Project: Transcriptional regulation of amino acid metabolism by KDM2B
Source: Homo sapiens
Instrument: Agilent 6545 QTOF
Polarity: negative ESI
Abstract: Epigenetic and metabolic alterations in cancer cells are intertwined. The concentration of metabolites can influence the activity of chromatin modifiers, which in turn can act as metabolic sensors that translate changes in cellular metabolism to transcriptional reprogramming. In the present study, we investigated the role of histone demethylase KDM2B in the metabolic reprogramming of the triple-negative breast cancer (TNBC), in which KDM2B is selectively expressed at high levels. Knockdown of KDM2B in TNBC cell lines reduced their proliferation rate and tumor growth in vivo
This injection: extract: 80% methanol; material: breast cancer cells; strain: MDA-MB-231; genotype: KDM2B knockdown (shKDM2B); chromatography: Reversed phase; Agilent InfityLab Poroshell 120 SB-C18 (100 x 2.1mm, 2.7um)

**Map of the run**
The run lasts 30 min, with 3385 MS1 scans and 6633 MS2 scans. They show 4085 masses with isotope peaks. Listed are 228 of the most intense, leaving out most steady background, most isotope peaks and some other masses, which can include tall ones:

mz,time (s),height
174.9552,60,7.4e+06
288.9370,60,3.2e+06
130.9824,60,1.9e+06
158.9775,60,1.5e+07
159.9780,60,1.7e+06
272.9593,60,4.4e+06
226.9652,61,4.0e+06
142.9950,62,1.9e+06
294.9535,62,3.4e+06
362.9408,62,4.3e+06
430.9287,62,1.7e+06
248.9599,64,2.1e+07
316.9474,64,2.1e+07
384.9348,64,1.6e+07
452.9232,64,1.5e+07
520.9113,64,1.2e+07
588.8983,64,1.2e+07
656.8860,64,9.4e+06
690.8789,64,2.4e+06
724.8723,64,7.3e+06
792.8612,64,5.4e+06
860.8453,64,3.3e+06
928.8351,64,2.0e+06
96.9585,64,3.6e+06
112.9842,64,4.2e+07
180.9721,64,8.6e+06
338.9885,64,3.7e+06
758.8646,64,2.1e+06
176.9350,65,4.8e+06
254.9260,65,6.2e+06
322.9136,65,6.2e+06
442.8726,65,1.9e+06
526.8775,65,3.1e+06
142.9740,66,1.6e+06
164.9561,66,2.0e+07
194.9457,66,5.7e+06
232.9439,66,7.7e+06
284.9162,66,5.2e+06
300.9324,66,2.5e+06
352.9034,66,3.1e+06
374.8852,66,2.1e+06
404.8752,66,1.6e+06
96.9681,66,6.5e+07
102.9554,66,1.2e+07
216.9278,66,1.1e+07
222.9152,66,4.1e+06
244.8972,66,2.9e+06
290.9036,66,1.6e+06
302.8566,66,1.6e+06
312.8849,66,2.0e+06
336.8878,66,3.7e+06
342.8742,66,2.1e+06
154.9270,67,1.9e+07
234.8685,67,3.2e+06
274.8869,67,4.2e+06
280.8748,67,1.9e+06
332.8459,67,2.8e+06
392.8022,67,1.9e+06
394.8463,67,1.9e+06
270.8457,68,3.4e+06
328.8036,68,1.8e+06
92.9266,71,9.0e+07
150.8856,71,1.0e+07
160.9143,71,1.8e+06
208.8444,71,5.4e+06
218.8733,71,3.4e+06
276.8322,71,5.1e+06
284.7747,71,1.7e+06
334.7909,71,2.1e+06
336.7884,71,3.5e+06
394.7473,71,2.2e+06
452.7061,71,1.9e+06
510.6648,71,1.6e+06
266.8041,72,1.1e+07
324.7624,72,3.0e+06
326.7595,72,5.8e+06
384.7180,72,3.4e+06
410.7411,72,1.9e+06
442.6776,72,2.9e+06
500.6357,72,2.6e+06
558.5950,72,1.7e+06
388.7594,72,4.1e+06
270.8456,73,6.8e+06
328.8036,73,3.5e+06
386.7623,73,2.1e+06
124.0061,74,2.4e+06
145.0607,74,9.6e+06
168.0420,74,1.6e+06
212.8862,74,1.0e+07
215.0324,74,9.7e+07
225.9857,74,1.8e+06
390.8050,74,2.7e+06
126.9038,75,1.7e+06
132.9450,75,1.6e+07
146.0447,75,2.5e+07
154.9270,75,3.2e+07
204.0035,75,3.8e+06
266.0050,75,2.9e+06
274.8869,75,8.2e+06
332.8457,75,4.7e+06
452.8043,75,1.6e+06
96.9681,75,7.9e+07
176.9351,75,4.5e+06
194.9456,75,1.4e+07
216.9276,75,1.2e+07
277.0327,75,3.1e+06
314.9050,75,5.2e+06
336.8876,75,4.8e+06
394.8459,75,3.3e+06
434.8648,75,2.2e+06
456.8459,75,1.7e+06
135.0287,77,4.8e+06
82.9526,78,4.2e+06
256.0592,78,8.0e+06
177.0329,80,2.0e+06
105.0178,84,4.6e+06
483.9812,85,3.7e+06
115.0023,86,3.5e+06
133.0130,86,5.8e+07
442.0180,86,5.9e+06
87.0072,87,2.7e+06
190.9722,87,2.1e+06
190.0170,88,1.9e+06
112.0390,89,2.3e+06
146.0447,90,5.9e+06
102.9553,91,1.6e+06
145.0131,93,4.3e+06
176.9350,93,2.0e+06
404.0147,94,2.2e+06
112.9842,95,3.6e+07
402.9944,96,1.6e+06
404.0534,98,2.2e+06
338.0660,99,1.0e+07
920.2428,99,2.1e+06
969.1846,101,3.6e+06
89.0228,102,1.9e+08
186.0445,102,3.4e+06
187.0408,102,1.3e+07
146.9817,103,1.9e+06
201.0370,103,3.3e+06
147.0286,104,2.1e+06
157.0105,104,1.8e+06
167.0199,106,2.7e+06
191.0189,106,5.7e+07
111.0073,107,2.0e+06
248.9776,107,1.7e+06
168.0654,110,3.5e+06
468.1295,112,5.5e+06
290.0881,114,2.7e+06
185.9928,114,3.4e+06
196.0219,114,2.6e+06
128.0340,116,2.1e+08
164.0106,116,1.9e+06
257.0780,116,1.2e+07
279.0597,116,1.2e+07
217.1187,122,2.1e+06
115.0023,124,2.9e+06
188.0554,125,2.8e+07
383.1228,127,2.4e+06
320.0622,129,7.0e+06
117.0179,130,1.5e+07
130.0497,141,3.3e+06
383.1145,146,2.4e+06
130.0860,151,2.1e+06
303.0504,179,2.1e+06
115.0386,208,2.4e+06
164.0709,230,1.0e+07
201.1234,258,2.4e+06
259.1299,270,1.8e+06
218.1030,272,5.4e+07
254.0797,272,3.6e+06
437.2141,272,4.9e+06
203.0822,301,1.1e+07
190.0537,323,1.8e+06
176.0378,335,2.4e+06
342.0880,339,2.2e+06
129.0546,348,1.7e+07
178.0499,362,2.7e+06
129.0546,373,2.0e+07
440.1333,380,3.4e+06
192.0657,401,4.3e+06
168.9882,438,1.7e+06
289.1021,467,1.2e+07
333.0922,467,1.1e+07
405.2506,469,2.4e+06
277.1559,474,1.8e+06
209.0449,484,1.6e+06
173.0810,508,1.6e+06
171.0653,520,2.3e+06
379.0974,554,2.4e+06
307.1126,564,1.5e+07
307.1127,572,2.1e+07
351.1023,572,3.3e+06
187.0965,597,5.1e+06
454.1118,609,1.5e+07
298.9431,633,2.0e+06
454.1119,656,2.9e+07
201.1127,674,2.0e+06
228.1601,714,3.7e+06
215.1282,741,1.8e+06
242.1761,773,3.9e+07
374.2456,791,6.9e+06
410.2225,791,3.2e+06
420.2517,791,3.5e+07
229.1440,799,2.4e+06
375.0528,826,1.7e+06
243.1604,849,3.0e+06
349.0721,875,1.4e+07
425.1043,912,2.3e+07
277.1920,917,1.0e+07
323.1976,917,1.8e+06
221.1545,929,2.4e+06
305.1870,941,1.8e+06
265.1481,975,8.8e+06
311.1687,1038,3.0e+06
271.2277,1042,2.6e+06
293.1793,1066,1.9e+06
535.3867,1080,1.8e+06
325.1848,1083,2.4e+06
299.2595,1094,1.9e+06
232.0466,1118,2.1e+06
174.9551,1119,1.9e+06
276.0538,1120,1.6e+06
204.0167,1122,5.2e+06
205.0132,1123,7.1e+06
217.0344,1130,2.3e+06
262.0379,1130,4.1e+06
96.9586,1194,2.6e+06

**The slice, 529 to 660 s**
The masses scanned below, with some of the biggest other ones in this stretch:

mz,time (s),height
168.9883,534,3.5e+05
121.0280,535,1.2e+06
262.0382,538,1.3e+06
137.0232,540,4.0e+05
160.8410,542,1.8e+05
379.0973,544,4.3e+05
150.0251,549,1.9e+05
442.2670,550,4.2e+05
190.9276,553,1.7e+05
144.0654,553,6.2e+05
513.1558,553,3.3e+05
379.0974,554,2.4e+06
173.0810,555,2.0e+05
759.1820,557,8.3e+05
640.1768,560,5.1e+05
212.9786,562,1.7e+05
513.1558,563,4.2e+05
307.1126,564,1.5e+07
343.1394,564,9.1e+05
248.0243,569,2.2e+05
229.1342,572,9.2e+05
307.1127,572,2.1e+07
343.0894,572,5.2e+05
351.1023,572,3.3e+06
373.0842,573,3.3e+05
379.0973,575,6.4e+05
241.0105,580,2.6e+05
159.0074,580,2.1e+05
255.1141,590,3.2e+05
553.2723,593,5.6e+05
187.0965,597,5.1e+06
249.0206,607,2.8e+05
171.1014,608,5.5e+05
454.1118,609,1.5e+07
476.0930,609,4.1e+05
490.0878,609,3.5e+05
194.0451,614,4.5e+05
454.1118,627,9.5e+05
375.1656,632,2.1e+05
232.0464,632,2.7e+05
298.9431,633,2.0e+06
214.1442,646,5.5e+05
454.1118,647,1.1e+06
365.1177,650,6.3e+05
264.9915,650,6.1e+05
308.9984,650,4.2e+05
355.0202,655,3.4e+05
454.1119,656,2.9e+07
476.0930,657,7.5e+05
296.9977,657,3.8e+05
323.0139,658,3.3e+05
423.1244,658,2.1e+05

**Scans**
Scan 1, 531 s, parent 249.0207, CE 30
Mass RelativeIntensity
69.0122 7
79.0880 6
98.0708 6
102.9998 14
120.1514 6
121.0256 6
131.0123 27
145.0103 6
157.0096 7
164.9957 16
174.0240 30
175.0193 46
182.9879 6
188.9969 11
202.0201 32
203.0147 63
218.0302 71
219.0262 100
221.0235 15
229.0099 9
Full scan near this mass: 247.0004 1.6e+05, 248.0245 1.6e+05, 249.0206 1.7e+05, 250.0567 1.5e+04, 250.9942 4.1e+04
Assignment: Mass differences fit CO to 221.0235, CH2O2 to 203.0147, C2H2O3 to 175.0193. Formula: undetermined. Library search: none.

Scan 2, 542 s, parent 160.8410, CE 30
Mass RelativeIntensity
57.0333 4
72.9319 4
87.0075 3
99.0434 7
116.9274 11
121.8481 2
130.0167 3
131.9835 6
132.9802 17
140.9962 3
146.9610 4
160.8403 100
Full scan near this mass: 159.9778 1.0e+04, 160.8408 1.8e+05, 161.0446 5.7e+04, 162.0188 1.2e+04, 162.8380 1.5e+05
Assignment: Likely inorganic or metal-containing ion. A better scan would help confirm this. Confidence 0.78.

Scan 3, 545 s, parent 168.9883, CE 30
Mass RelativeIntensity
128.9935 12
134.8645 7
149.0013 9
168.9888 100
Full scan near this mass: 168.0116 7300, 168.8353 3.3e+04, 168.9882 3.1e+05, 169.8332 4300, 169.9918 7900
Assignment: Likely inorganic or metal-containing ion. A better scan would help confirm this. Confidence 0.78.

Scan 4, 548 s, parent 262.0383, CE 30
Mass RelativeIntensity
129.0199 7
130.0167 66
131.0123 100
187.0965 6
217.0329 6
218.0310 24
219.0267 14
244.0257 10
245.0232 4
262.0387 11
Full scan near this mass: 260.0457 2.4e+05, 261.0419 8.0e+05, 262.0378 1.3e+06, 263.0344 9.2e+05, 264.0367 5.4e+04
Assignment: Likely metal adduct ion. Confidence 0.60.

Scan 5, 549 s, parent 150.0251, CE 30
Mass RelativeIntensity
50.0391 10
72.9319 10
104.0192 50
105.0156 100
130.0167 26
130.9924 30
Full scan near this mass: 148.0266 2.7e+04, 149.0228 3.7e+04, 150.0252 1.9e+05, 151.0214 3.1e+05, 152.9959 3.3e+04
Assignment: Mass differences fit HF to 130.0167, CH2O2 to 104.0192. Formula: undetermined. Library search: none.

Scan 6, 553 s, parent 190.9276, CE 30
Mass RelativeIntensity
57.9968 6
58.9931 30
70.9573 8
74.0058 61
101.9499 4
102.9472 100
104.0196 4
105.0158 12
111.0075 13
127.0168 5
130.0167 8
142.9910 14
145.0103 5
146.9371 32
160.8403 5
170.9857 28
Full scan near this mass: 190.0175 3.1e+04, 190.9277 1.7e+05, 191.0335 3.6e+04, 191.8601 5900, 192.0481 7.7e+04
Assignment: Likely inorganic or metal-containing ion. Confidence 0.80.

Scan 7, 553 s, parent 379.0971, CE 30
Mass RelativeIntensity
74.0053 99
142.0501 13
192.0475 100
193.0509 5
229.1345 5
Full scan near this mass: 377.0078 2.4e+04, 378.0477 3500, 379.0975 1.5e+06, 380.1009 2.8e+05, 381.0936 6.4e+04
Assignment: Likely formula C17H20N2O6S ([M-H]-, ion C17H19N2O6S-). Confidence 0.99.
Possible structures for C17H20N2O6S [M-H]- (probability): CC1(C)SC(C(NC(=O)Cc2ccccc2)C(=O)O)N(C=O)C1C(=O)O, p=0.17; CC1(C)SC2C(NC(=O)C(C(=O)O)c3ccccc3)C(O)N2C1C(=O)O, p=0.12; CC1(C)SC(C(C=O)NC(=O)C(C(=O)O)c2ccccc2)NC1C(=O)O, p=0.05; CC1(NC(=O)Cc2ccccc2)SC(C)(C)C(C(=O)O)(C(=O)O)N1C=O, p=0.05; not listed, p=0.61
Annotated peaks: 142.0501 C6H8NO3-; 192.0475 C10H10NOS-

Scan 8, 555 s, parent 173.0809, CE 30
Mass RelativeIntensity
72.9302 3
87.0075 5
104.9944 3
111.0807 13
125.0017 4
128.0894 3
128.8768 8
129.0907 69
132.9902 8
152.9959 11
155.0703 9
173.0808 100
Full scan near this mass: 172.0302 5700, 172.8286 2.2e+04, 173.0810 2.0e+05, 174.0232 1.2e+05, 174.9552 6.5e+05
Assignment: Mass differences fit H2O to 155.0703, CO2 to 129.0907. Formula: undetermined. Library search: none.

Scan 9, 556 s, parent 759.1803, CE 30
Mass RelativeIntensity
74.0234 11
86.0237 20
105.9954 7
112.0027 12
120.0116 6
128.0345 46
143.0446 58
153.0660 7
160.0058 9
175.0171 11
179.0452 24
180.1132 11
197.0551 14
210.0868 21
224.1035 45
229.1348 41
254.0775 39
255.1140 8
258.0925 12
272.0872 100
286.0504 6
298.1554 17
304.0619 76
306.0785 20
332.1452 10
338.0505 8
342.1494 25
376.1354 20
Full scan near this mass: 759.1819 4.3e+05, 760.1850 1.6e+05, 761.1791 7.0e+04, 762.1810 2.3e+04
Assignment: Formula: undetermined. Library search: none.

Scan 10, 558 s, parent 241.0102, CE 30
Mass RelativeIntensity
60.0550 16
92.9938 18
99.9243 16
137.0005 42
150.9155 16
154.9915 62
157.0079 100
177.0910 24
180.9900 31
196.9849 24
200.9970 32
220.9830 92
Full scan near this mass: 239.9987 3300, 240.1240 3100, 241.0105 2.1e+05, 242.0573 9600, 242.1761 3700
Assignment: Tentative composition C6H4F7O2-.

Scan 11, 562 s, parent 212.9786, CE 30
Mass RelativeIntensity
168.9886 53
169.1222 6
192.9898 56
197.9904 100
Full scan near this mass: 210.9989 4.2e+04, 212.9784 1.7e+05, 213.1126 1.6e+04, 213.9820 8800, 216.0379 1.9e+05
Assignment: Ion formula C4F7O2-; adduct and structure open. A better scan would help confirm this. Much of the strong signal is not assigned to this ion.

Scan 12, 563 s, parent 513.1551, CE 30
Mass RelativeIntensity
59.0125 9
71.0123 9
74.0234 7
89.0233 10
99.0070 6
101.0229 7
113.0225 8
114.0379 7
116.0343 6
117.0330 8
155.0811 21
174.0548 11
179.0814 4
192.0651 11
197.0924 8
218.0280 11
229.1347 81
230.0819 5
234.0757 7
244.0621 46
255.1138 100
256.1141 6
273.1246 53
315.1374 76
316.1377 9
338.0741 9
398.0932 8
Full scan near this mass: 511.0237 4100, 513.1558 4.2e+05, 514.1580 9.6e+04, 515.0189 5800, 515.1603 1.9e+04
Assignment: Likely formula C22H30N2O10S ([M-H]-, ion C22H29N2O10S-).

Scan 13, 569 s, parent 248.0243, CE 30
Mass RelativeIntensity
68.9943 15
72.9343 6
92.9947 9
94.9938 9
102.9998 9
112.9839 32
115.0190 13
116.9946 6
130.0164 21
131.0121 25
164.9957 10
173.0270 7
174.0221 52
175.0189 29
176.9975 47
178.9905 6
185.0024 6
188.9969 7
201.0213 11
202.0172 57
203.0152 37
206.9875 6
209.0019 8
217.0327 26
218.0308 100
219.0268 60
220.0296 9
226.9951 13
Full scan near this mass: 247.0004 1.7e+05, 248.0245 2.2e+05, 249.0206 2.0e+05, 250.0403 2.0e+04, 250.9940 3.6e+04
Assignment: Mass differences fit CH2O2 to 202.0172, C2H2O3 to 174.0221. Formula: undetermined. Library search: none.

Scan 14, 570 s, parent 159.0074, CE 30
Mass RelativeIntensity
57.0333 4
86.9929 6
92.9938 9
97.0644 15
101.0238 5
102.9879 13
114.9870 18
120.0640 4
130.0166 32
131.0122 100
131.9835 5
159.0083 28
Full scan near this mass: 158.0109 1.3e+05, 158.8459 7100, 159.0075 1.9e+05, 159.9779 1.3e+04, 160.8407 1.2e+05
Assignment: Likely formula C9H4O3 ([M-H]-, ion C9H3O3-). Confidence 0.83.

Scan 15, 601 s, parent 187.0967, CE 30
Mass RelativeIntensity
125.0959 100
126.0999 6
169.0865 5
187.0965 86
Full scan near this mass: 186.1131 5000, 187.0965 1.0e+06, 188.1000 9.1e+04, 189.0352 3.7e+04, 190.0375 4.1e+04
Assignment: Likely formula C9H16O4 ([M-H]-, ion C9H15O4-). Confidence 0.90.
Possible structures for C9H16O4 [M-H]- (probability): Azelaic acid, O=C(O)CCCCCCCC(=O)O, p=0.32; Aspinonene, CC(O)C=CC(O)(CO)C1OC1C, p=0.03; not listed, p=0.65
Annotated peaks: 125.0959 C8H13O- (loss of CH2O3); 169.0865 C9H13O3- (loss of H2O); 187.0965 C9H15O4- precursor

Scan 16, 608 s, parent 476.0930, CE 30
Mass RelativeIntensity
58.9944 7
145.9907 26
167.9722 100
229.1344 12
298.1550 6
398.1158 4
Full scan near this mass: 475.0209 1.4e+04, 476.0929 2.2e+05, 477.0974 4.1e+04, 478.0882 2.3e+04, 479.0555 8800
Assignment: Formula: undetermined. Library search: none.

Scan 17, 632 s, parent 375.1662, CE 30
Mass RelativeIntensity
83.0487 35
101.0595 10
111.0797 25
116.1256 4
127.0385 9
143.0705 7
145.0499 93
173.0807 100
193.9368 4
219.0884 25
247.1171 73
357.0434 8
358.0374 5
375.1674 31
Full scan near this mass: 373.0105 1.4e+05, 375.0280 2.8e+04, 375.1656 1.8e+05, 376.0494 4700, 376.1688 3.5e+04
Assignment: Ion formula C17H27O9-; adduct and structure open. Confidence 1.00.
Annotated peaks: 83.0487 C5H7O-; 101.0595 C5H9O2-; 127.0385 C6H7O3-; 143.0705 C7H11O3-; 145.0499 C6H9O4-; 173.0807 C8H13O4-; 247.1171 C11H19O6-; 375.1674 C17H27O9- precursor

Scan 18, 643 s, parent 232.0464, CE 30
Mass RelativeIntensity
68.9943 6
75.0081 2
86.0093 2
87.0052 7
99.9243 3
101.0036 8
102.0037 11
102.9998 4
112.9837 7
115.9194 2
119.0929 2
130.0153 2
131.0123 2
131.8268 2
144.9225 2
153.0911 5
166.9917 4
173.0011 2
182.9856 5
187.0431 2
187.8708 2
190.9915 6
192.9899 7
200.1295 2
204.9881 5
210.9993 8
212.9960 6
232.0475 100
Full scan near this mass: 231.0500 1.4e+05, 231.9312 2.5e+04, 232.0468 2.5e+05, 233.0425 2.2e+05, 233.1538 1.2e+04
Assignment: Formula: undetermined. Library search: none.

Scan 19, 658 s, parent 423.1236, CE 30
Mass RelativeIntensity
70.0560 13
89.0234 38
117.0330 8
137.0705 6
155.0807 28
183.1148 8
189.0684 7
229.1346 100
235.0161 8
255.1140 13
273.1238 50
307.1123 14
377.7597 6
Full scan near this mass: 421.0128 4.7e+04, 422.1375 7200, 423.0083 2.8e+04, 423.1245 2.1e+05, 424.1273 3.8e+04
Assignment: Formula: undetermined. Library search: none.

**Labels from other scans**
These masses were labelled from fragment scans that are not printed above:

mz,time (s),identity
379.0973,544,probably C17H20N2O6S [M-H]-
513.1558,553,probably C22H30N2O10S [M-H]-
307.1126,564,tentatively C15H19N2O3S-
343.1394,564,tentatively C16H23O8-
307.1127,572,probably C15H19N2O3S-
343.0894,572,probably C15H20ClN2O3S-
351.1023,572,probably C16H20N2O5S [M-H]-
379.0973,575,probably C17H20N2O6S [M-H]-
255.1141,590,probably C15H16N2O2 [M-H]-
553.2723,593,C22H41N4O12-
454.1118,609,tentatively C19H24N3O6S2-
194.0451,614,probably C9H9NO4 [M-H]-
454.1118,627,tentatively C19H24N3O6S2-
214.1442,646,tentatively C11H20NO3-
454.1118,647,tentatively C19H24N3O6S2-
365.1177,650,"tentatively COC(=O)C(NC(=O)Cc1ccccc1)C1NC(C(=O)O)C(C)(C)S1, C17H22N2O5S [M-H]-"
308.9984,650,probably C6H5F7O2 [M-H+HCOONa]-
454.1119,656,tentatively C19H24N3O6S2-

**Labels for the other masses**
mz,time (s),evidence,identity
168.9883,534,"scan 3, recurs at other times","probably an inorganic or metal-containing ion (perhaps background, or a peak's tail)"
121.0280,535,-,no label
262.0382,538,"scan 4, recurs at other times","probably a metal adduct ion (perhaps background, or a peak's tail)"
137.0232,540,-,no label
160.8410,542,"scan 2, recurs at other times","probably an inorganic or metal-containing ion (perhaps background, or a peak's tail)"
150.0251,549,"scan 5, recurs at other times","no label (perhaps background, or a peak's tail)"
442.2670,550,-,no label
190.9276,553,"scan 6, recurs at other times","probably an inorganic or metal-containing ion (perhaps background, or a peak's tail)"
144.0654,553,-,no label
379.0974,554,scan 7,probably C17H20N2O6S [M-H]-
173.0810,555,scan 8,no label
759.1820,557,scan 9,no label
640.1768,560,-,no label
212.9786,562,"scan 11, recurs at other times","probably C4F7O2- (the spectrum may be mixed) (perhaps background, or a peak's tail)"
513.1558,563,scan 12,probably C22H30N2O10S [M-H]-
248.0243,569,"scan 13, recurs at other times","no label (perhaps background, or a peak's tail)"
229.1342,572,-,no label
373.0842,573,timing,probably [M+Na-2H]- of the molecule that gives 351.1023 (C16H20N2O5S)
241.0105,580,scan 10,tentatively C6H4F7O2-
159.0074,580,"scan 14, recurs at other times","probably C9H4O3 [M-H]- (perhaps background, or a peak's tail)"
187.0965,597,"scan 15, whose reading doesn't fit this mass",no label
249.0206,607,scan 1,no label
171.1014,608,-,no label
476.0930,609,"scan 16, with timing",probably [M+Na-2H]- of the molecule that gives 454.1118 (tentatively C19H25N3O6S2)
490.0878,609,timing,probably [M+Cl]- of the molecule that gives 454.1118 (tentatively C19H25N3O6S2)
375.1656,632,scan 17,C17H27O9-
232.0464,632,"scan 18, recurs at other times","no label (perhaps background, or a peak's tail)"
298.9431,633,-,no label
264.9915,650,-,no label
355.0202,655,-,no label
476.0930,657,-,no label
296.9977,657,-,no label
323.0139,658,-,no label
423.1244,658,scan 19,no label

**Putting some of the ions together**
- At 572 s, 2 masses probably come from one molecule, C16H20N2O5S: 351.1023 [M-H]- and 373.0842 [M+Na-2H]-.
- At 609 s, 3 masses probably come from one molecule, C19H25N3O6S2: 454.1118 [M-H]-, 490.0878 [M+Cl]- and 476.0930 [M+Na-2H]-.